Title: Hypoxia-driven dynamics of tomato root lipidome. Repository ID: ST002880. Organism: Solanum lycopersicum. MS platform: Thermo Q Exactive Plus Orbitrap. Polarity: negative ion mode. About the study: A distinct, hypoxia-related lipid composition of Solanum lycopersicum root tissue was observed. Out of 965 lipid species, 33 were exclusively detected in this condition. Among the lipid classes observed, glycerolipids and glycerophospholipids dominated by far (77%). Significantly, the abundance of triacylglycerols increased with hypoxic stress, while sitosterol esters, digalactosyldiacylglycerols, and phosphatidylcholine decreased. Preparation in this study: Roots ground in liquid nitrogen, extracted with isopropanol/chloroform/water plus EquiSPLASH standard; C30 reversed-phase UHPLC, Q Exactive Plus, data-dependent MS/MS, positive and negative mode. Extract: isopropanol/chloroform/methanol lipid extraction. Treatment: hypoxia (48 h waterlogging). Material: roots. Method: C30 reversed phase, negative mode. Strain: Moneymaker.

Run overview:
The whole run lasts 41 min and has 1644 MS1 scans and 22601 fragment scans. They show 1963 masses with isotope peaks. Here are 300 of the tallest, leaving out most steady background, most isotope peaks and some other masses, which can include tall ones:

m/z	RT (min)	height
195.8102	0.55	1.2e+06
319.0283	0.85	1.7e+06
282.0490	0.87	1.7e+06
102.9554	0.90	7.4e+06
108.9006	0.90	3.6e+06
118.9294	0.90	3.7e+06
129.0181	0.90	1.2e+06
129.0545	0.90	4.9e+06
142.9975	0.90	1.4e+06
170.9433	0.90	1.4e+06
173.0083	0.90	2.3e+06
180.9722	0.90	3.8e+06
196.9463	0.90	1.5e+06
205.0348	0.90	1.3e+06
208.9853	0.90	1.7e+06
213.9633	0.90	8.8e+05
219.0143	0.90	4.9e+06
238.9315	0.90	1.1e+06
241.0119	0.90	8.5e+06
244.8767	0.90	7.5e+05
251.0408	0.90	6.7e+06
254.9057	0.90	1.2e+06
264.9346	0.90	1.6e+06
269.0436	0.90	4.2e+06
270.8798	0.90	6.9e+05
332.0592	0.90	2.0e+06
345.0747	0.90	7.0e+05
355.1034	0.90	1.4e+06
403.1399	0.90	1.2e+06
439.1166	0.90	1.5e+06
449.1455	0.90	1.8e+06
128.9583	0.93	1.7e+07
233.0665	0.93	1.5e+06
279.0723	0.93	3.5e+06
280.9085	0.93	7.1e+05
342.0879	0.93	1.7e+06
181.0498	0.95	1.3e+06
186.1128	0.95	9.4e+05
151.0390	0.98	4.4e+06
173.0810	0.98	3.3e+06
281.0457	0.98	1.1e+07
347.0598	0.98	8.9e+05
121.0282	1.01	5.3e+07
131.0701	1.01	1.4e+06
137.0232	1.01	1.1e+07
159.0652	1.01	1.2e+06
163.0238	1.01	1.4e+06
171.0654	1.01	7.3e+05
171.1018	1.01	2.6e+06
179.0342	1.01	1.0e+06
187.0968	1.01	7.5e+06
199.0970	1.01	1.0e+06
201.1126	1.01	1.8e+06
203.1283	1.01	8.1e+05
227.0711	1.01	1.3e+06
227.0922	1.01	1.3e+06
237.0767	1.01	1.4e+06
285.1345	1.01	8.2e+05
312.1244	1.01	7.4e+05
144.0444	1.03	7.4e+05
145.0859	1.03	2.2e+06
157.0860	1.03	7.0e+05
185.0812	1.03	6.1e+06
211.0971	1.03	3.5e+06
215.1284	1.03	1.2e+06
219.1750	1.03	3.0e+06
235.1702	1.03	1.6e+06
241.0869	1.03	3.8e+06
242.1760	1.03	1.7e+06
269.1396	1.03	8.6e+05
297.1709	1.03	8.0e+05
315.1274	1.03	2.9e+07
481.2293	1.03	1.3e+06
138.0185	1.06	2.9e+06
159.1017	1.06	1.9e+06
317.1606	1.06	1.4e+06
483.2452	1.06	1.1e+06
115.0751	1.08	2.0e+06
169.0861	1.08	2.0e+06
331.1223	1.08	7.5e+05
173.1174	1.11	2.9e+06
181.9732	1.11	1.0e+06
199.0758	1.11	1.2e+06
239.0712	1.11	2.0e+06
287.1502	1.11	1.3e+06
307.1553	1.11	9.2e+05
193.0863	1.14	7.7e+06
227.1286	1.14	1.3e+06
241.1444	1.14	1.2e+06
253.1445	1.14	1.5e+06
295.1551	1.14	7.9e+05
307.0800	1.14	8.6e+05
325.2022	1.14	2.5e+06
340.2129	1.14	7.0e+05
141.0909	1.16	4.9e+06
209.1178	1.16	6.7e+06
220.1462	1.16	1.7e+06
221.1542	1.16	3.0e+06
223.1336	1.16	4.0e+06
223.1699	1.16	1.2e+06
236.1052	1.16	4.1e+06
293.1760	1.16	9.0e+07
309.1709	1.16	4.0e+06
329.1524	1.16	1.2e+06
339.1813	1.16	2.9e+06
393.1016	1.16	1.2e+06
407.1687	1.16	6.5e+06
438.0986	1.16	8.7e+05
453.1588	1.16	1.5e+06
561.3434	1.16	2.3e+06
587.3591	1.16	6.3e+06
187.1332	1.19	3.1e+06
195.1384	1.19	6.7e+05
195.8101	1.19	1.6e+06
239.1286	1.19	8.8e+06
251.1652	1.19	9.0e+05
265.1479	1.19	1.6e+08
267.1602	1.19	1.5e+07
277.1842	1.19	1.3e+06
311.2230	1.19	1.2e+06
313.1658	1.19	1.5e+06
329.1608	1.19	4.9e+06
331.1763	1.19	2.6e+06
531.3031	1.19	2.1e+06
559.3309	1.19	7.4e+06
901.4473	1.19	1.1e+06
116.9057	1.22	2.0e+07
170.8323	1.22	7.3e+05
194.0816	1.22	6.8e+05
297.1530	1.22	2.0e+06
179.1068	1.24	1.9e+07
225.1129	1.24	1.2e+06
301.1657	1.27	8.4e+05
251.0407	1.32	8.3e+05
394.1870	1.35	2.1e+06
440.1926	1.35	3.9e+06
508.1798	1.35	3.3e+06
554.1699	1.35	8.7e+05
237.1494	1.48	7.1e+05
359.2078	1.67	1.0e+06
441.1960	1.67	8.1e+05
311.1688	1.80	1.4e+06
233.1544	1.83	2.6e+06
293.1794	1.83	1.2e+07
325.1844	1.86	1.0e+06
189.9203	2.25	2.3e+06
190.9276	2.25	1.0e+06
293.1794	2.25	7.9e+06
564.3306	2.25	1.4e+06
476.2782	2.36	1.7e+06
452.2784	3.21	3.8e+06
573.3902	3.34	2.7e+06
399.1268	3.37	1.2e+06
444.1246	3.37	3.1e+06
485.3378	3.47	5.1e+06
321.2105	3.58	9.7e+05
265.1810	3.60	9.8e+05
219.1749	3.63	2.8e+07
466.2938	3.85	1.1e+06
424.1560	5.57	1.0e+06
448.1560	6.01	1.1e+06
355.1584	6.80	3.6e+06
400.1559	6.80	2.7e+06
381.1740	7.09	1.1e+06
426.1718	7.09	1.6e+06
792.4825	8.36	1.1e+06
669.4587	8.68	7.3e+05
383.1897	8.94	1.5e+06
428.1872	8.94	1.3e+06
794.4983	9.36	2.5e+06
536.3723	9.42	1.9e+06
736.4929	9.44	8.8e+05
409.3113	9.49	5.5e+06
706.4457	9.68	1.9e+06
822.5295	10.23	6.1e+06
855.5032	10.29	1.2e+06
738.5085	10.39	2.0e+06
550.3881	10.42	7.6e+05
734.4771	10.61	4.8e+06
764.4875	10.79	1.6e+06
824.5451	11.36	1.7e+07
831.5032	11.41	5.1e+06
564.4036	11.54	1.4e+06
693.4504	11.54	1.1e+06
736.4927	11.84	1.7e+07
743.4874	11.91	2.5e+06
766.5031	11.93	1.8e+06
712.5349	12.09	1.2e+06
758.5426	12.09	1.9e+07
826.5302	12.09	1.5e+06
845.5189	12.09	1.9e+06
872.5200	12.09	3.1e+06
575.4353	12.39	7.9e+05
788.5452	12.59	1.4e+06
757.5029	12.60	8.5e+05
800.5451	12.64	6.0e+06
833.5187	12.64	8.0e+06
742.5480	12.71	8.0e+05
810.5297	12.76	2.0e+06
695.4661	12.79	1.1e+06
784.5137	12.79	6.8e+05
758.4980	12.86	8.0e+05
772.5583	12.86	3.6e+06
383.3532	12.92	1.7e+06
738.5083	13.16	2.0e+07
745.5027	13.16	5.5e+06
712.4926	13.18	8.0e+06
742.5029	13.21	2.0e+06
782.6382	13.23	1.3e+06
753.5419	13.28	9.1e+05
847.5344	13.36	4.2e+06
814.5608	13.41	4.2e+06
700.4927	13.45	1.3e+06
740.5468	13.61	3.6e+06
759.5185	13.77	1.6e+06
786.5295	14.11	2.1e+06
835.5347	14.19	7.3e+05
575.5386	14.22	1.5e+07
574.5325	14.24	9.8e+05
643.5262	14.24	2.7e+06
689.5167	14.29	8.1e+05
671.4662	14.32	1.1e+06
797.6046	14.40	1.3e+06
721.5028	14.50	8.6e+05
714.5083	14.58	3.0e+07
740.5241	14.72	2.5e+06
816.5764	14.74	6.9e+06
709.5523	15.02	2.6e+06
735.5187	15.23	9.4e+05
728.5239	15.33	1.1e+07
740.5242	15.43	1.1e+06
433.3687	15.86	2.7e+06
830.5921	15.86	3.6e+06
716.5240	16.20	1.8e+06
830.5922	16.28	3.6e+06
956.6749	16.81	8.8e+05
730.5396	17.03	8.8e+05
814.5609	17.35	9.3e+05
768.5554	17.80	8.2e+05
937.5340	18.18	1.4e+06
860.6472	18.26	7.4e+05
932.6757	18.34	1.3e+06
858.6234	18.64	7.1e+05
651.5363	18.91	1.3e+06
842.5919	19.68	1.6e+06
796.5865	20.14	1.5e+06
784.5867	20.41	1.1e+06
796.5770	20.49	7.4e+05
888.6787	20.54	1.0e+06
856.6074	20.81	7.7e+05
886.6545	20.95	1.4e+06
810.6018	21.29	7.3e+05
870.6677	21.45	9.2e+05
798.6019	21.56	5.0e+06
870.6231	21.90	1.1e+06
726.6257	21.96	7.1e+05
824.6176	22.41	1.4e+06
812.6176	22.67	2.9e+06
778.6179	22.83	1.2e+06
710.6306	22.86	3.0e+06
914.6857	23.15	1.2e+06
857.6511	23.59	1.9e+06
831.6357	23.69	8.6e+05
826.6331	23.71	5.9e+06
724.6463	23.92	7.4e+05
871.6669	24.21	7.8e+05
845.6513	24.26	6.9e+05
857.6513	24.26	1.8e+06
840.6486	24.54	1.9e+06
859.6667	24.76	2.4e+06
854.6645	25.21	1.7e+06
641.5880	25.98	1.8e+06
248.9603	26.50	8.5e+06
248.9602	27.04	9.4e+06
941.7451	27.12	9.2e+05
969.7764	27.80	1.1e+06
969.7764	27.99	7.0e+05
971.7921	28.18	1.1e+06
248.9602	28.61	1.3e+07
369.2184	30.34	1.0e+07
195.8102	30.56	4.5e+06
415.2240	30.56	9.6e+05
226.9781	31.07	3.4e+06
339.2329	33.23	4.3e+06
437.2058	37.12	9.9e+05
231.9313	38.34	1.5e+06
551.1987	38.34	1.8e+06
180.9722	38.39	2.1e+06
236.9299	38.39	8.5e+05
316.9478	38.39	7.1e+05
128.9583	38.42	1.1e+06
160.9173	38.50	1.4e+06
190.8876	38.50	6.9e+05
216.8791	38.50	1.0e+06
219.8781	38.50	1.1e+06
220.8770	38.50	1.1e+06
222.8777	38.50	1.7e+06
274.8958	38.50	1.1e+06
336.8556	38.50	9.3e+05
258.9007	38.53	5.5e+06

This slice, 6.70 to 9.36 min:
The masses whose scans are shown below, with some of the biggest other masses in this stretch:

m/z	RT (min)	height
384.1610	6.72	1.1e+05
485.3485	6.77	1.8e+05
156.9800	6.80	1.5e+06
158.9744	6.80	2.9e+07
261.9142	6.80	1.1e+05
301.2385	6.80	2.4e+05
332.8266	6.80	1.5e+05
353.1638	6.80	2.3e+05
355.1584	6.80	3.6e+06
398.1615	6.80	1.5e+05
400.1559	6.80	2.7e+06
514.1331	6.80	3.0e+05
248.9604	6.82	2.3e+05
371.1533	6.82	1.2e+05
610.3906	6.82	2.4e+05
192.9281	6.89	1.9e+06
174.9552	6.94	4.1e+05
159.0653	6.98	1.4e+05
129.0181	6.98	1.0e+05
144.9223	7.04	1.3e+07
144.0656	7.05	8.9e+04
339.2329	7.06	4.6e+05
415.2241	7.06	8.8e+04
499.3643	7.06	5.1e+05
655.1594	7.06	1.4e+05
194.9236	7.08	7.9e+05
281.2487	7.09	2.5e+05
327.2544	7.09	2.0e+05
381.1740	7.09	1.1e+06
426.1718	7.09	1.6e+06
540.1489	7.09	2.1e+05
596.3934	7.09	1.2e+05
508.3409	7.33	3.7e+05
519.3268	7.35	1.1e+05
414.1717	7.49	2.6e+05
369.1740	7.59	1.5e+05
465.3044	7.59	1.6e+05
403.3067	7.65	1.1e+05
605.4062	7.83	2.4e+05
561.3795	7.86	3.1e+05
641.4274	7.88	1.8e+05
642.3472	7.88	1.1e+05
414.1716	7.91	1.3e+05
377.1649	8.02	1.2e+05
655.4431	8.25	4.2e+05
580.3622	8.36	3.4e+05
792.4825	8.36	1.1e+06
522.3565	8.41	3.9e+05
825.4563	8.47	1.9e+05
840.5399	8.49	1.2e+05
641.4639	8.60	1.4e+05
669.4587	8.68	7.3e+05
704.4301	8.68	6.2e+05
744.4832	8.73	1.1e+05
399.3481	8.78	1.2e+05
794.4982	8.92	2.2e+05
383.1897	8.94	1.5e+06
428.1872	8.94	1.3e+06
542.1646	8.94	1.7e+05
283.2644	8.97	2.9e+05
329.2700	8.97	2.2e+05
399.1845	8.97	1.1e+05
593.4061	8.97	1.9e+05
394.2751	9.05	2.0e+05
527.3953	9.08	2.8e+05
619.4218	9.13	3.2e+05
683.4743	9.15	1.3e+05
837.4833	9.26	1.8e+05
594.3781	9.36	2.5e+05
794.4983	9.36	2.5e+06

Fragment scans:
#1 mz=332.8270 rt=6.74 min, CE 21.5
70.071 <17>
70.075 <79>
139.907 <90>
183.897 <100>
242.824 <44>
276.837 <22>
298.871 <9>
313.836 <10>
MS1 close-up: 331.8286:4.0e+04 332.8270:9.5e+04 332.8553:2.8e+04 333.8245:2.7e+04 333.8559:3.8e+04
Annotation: Likely inorganic or metal-containing ion. Confidence 0.80.

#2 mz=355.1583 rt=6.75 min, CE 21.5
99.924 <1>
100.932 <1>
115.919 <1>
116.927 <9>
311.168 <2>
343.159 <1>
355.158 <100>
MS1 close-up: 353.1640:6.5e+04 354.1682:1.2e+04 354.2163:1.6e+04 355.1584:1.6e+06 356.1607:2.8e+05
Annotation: Likely iron adduct ion: FeC17H31O4-. Confidence 0.54.

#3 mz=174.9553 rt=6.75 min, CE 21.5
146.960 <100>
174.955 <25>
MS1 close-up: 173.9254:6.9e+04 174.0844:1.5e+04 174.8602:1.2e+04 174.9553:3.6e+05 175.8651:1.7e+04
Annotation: Likely inorganic or metal-containing ion. Confidence 0.80.

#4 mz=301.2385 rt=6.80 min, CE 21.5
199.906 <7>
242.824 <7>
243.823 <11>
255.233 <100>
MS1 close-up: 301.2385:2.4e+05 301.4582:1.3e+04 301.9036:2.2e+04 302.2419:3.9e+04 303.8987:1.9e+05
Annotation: Composition C17H33O4-; not identified further. Confidence 1.00. Likely class: Fatty Acyls.
Peak assignments: m/z 255.233 C16H31O2- (loss of CH2O2)

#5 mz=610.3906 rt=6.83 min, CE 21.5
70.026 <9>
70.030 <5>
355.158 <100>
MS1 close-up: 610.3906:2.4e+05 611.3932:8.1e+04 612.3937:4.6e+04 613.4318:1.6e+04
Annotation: Formula candidates: C40H52NO4-, score 0.38. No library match.

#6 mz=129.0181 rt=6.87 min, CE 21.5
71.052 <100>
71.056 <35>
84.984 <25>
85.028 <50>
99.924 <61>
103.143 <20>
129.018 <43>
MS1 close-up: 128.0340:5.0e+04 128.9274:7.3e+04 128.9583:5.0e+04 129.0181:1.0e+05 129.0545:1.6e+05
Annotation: Likely inorganic or metal-containing ion. This scan alone may not settle the call. Confidence 0.78. The spectrum may be mixed.

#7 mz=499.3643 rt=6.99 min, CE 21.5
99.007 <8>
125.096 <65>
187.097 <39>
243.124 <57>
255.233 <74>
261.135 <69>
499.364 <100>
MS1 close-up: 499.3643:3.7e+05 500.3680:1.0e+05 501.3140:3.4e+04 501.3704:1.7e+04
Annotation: Composition C28H51O7-; not identified further. Confidence 1.00. Likely class: Glycerolipids.
Peak assignments: m/z 187.097 C9H15O4-; m/z 243.124 C12H19O5-; m/z 255.233 C16H31O2-; m/z 261.135 C12H21O6-; m/z 499.364 C28H51O7- (precursor)

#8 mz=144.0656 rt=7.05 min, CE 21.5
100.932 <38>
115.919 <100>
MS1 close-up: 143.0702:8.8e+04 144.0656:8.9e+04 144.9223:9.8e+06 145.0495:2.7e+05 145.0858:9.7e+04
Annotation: Likely inorganic or metal-containing ion. Confidence 0.80.

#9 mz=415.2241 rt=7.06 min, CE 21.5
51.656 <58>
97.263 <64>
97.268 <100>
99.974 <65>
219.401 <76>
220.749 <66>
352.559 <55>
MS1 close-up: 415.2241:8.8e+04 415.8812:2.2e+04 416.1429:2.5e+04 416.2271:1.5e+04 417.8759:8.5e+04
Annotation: Ion formula probably C23H31N2O5-. This ion alone may not settle the call. Much of the strong signal is not assigned to this ion.

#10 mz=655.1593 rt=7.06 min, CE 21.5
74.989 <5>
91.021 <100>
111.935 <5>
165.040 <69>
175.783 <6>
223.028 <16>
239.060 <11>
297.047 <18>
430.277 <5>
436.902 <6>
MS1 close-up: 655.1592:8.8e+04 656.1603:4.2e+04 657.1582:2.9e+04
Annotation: Formula: undetermined. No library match.

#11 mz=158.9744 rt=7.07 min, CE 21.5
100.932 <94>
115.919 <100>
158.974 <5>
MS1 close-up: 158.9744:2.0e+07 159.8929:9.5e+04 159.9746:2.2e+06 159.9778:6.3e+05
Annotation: Likely inorganic or metal-containing ion. Confidence 0.80.

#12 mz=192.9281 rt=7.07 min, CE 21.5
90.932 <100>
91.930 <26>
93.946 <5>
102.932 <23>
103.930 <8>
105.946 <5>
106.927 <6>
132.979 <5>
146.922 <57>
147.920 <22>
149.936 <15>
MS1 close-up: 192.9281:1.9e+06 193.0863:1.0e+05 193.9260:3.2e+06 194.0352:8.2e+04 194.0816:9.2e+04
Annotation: Likely inorganic or metal-containing ion. Confidence 0.80.

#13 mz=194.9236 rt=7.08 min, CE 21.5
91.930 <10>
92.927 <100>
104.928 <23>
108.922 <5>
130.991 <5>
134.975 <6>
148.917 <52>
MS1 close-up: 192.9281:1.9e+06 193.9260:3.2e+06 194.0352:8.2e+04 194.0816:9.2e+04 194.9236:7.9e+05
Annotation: Likely inorganic or metal-containing ion. Confidence 0.80.

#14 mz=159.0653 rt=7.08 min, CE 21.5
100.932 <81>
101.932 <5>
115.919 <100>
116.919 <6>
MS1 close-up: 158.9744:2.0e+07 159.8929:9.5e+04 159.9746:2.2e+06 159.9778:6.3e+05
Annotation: Likely inorganic or metal-containing ion. Confidence 0.80. The spectrum may be mixed.

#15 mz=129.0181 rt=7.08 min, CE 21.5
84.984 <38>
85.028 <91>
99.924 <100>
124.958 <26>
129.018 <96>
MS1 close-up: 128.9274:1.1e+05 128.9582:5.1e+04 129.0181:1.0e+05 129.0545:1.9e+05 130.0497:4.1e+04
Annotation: Likely inorganic or metal-containing ion. Confidence 0.65. The spectrum may be mixed.

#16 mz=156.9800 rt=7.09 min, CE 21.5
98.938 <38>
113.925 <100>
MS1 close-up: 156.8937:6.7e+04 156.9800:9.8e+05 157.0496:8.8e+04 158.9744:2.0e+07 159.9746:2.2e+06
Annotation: Likely inorganic or metal-containing ion. Confidence 0.80.

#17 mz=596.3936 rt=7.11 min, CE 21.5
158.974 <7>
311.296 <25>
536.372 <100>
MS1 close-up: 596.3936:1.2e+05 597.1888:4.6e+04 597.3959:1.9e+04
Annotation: Level 3: LPC 20:0 | C28H58NO7P | [M+HCOO]-. Branching and the place of the chain on the backbone are not determined.
Peak assignments: m/z 311.296 C20H39O2-; m/z 536.372 C27H55NO7P- (loss of C2H4O2)

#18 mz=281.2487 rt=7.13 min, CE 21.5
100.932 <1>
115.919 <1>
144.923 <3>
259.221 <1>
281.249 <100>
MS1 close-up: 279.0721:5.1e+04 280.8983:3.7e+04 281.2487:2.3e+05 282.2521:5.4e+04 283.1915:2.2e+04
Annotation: Ion formula probably C18H33O2-.

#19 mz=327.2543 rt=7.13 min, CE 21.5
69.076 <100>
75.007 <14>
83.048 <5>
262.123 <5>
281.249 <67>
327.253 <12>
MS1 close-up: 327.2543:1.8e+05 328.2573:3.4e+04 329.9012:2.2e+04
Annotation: Composition C19H35O4-; not identified further. Much of the strong signal is not assigned to this ion.

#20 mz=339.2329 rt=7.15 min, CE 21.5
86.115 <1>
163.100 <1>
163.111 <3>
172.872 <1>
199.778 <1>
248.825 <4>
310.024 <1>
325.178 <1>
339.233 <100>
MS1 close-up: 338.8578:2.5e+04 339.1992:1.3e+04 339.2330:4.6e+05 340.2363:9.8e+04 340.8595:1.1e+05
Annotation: Composition C23H31O2-; not identified further. This scan alone may not settle the call.

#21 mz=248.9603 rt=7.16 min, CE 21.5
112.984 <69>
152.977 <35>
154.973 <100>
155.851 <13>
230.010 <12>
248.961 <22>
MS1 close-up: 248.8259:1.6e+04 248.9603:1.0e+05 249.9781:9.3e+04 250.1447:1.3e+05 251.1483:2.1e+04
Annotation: Likely inorganic or metal-containing ion. Confidence 0.80.

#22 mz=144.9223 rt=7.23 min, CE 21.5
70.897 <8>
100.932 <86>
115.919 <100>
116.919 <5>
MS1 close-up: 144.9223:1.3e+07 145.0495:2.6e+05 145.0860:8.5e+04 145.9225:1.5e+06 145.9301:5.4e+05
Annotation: Likely inorganic or metal-containing ion. Confidence 0.80.

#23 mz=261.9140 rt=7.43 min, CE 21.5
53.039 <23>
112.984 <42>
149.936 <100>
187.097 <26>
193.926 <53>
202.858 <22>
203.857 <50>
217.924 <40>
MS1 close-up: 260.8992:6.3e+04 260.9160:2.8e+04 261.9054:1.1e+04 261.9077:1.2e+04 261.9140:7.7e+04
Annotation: Likely inorganic or metal-containing ion. Confidence 0.80.

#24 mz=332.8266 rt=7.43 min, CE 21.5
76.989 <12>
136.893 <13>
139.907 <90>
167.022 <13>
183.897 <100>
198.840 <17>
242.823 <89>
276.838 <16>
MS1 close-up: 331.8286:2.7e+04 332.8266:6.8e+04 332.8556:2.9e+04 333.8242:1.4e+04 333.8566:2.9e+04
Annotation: Likely inorganic or metal-containing ion. Confidence 0.80.

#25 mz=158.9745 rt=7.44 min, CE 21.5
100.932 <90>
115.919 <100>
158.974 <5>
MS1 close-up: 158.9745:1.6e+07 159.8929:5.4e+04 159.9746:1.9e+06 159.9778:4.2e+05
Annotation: Likely inorganic or metal-containing ion. Confidence 0.80.

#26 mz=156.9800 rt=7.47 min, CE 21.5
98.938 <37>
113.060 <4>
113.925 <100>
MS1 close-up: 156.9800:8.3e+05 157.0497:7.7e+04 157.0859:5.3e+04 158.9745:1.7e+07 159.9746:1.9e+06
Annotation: Likely inorganic or metal-containing ion. Confidence 0.80.

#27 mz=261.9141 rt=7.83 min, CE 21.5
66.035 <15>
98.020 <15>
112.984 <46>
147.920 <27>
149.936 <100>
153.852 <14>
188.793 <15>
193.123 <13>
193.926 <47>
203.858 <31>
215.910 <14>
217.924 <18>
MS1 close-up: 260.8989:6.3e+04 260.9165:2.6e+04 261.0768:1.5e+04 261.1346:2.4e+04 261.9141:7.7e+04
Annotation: Likely inorganic or metal-containing ion. Confidence 0.80.

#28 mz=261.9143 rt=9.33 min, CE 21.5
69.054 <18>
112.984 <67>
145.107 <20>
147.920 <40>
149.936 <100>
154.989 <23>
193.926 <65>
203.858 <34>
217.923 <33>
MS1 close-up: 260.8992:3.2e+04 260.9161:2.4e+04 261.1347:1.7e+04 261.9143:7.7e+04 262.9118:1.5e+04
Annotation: Likely inorganic or metal-containing ion. Confidence 0.80.

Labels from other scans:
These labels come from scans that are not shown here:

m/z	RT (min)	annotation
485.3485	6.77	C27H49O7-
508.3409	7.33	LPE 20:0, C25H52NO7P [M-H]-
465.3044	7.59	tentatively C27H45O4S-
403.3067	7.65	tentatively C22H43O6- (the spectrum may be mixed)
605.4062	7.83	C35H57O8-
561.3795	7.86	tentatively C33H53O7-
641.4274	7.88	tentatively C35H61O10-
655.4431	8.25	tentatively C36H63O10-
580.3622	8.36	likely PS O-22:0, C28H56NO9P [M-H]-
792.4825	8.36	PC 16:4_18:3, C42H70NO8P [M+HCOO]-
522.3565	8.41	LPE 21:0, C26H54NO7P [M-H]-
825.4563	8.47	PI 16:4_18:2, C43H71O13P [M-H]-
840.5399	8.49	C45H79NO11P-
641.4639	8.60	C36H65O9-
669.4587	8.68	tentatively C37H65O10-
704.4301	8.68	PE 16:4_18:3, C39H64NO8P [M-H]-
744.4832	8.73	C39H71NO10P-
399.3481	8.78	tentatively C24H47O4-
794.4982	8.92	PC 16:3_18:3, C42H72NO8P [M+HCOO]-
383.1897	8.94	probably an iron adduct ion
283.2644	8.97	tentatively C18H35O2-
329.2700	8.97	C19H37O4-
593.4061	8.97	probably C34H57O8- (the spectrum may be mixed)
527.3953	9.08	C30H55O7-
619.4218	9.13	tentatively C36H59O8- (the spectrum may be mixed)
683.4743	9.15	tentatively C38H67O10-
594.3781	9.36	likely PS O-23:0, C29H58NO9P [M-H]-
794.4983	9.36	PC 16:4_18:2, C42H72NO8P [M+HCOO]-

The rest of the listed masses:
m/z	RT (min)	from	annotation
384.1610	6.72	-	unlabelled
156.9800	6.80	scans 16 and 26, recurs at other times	probably an inorganic or metal-containing ion (perhaps background, or a peak's tail)
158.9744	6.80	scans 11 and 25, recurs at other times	probably an inorganic or metal-containing ion (perhaps background, or a peak's tail)
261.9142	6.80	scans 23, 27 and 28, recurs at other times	probably an inorganic or metal-containing ion (perhaps background, or a peak's tail)
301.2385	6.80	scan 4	C17H33O4-
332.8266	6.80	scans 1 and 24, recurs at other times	probably an inorganic or metal-containing ion (perhaps background, or a peak's tail)
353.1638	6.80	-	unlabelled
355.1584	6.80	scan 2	probably an iron adduct ion
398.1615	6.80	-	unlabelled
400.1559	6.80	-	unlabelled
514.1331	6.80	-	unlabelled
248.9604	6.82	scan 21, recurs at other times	probably an inorganic or metal-containing ion (perhaps background, or a peak's tail)
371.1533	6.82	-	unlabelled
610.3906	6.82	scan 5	unlabelled
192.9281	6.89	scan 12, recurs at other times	probably an inorganic or metal-containing ion (perhaps background, or a peak's tail)
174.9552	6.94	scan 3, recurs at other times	probably an inorganic or metal-containing ion (perhaps background, or a peak's tail)
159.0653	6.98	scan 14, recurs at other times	probably an inorganic or metal-containing ion (perhaps background, or a peak's tail)
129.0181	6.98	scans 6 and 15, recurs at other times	probably an inorganic or metal-containing ion (perhaps background, or a peak's tail)
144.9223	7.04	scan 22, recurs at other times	probably an inorganic or metal-containing ion (perhaps background, or a peak's tail)
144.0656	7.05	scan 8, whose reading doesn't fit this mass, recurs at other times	unlabelled (perhaps background, or a peak's tail)
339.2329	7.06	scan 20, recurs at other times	probably C23H31O2- (perhaps background, or a peak's tail)
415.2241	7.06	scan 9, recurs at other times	tentatively C23H31N2O5- (the spectrum may be mixed) (perhaps background, or a peak's tail)
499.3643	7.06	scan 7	C28H51O7-
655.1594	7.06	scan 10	unlabelled
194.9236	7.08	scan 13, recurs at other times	probably an inorganic or metal-containing ion (perhaps background, or a peak's tail)
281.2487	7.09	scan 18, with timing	C18H33O2-, probably an in-source fragment of the molecule that gives 327.2544 (C19H35O4-)
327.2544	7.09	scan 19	probably C19H35O4- (the spectrum may be mixed)
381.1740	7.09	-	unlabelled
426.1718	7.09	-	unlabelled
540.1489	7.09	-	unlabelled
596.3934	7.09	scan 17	LPC 20:0, C28H58NO7P [M+HCOO]-
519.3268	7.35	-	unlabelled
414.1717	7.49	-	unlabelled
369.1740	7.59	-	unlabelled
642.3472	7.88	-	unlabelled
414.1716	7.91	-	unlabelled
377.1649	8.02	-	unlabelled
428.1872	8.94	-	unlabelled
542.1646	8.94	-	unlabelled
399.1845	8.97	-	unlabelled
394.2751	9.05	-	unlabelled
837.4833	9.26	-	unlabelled